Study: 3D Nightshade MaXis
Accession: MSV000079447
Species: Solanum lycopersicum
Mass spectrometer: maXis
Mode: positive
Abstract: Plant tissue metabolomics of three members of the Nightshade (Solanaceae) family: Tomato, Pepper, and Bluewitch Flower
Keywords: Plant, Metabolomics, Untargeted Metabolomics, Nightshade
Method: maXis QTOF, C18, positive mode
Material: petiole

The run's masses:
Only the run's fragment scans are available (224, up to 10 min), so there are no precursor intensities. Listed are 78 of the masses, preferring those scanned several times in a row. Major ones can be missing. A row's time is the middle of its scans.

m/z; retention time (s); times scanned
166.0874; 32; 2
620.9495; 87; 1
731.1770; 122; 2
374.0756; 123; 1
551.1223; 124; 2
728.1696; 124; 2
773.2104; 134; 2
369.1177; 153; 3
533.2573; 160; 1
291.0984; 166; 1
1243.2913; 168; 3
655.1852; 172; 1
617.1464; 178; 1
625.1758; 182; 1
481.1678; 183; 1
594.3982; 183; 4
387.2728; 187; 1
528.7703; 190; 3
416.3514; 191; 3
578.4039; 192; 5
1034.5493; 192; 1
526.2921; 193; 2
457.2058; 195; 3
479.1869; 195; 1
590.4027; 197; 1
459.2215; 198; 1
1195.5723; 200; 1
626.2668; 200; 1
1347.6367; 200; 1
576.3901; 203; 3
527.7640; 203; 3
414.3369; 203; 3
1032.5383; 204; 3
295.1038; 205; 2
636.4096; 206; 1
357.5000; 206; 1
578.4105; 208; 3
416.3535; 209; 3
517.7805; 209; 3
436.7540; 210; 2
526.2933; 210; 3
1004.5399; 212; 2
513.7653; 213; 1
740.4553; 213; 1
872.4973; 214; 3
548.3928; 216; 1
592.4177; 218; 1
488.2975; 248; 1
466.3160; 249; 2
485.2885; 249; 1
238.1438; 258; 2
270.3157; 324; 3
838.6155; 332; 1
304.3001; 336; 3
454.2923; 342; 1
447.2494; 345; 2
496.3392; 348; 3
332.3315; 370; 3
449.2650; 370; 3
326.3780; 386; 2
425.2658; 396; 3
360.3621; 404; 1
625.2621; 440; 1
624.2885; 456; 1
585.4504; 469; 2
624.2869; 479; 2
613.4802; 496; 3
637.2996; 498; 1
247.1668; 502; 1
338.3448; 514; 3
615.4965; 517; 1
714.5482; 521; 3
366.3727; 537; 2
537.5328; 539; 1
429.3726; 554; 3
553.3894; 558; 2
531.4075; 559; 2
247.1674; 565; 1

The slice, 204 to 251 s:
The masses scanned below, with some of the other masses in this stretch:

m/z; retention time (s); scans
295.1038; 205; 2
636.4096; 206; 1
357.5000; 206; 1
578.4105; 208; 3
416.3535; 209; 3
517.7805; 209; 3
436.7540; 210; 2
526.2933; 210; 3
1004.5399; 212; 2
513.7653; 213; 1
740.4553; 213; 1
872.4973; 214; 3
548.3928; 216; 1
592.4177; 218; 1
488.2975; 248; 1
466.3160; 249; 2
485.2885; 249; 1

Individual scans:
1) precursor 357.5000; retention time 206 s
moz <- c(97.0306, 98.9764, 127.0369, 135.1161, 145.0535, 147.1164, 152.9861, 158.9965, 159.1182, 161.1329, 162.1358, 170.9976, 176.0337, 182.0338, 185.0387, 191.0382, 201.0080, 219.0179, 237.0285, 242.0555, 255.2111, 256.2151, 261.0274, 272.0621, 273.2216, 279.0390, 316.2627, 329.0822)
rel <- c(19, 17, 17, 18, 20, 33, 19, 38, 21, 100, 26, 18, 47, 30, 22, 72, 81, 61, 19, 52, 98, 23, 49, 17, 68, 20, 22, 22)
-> No formula scored well. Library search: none.

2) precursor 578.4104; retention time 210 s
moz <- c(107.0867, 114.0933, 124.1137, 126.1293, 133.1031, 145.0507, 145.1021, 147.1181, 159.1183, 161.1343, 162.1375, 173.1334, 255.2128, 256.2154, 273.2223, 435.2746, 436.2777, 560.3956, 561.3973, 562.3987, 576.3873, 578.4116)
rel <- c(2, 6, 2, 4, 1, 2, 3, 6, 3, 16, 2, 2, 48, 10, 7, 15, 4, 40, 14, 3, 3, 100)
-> By mass alone: 161.1343 C12H17+, 159.1183 C12H15+, 147.1181 C11H15+, 145.1021 C11H13+, 126.1293 C8H16N+, 114.0933 C6H12NO+. No formula scored well. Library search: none.

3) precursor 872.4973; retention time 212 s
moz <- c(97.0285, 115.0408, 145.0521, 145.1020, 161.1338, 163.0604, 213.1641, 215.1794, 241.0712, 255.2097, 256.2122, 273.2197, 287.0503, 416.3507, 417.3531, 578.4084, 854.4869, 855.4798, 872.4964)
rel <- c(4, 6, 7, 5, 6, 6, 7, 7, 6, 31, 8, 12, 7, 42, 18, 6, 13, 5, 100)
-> Losses from the precursor: NH3 to 855.4798. By mass alone: 161.1338 C12H17+, 145.1020 C11H13+. No formula scored well. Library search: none.

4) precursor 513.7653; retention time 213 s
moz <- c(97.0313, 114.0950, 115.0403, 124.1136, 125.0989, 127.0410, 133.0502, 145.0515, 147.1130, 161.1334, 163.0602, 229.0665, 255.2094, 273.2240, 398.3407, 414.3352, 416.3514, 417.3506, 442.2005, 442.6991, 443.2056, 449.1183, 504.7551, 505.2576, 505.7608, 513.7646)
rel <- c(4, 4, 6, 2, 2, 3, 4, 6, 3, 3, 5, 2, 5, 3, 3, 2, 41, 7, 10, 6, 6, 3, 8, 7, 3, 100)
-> By mass alone: 161.1334 C12H17+, 147.1130 C6H15N2O2+, 124.1136 C8H14N+, 115.0403 C5H7O3+. No formula scored well. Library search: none.

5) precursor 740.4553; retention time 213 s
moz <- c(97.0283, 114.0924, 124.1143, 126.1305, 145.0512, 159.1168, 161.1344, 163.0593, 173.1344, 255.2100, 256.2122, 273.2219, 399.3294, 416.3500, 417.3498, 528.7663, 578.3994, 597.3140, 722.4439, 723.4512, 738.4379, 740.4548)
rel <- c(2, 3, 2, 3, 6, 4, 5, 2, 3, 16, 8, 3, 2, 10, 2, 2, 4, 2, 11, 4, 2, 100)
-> Losses from the precursor: C12H20O10 to 416.3500. By mass alone: 173.1344 C13H17+, 161.1344 C12H17+. No formula scored well. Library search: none.

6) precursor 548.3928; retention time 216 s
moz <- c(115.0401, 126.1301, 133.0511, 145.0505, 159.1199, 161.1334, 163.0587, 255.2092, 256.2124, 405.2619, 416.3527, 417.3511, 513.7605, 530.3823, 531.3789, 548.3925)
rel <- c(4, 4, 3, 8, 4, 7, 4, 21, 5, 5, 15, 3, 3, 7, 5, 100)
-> Losses from the precursor: C5H8O4 to 416.3527. By mass alone: 161.1334 C12H17+, 115.0401 C5H7O3+. No formula scored well. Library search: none.

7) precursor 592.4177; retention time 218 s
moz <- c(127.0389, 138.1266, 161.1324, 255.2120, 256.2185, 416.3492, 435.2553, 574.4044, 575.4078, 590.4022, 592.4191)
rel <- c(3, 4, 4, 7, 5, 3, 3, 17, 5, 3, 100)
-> Tentative composition C34H58NO7+. This scan alone may not settle the call.

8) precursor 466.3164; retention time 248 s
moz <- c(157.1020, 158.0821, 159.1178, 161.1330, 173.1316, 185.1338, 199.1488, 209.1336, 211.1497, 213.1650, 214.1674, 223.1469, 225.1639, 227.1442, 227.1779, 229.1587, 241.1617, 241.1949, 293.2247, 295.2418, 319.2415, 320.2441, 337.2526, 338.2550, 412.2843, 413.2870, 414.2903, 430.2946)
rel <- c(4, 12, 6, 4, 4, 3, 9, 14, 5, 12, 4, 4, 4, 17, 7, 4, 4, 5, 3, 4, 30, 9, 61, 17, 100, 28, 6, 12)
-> [M+H]+ of C26H43NO6. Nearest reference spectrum glycocholic acid, CC(CCC(=O)NCC(=O)O)C1CCC2C3C(O)CC4CC(O)CCC4(C)C3CC(O)C12C; the fit is partial, so an isomer is as likely.
Peak formulas, by exact mass: m/z 157.1020 C12H13+; m/z 158.0821 C7H12NO3+; m/z 159.1178 C12H15+; m/z 185.1338 C14H17+; m/z 199.1488 C15H19+; m/z 209.1336 C16H17+; m/z 211.1497 C16H19+; m/z 213.1650 C16H21+; m/z 225.1639 C17H21+; m/z 227.1442 C16H19O+; m/z 229.1587 C16H21O+; m/z 241.1617 C17H21O+; m/z 241.1949 C18H25+; m/z 319.2415 C24H31+; m/z 337.2526 C24H33O+; m/z 430.2946 C26H40NO4+ loss of 2 H2O

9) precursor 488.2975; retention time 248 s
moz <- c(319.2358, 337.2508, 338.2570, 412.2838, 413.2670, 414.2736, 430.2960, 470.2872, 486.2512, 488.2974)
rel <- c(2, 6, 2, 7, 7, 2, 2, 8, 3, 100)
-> Elutes with scan 8, and together they fit one molecule, C26H43NO6, as [M+H]+ there and [M+Na]+ here. [M+Na]+ of C26H43NO6; best candidate, uncertain: glycocholic acid, CC(CCC(=O)NCC(=O)O)C1CCC2C3C(O)CC4CC(O)CCC4(C)C3CC(O)C12C. Confidence 0.60.
Chance of each structure for C26H43NO6 [M+Na]+: 0.60 glycocholic acid, CC(CCC(=O)NCC(=O)O)C1CCC2C3C(O)CC4CC(O)CCC4(C)C3CC(O)C12C; 0.04 CC(CCC(=O)NCC(=O)O)C1CCC2C3(O)CCC4CC(O)CCC4(C)C3CC(O)C12C; 0.36 something else
Peak formulas, by exact mass: m/z 337.2508 C22H34NaO+; m/z 413.2670 C24H38NaO4+ loss of C2H5NO2; m/z 470.2872 C26H41NNaO5+ loss of H2O; m/z 488.2974 precursor

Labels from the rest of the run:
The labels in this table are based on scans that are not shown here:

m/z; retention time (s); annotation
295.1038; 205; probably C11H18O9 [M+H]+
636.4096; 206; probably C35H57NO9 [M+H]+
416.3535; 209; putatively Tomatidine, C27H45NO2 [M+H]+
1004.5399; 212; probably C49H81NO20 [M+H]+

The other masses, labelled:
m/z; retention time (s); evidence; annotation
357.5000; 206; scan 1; unknown
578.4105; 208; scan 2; unknown
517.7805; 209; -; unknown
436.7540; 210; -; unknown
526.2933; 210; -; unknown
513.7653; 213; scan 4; unknown
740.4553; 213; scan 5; unknown
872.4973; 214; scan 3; unknown
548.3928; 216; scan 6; unknown
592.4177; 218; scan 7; tentatively C34H58NO7+
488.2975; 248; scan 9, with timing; probably [M+Na]+ of the molecule that gives 466.3160 (tentatively glycocholic acid or an isomer)
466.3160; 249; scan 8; tentatively glycocholic acid or an isomer, C26H43NO6 [M+H]+
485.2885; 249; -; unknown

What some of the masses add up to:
- At 249 s, 2 masses probably come from one molecule, tentatively glycocholic acid or an isomer (C26H43NO6): 466.3160 [M+H]+ and 488.2975 [M+Na]+.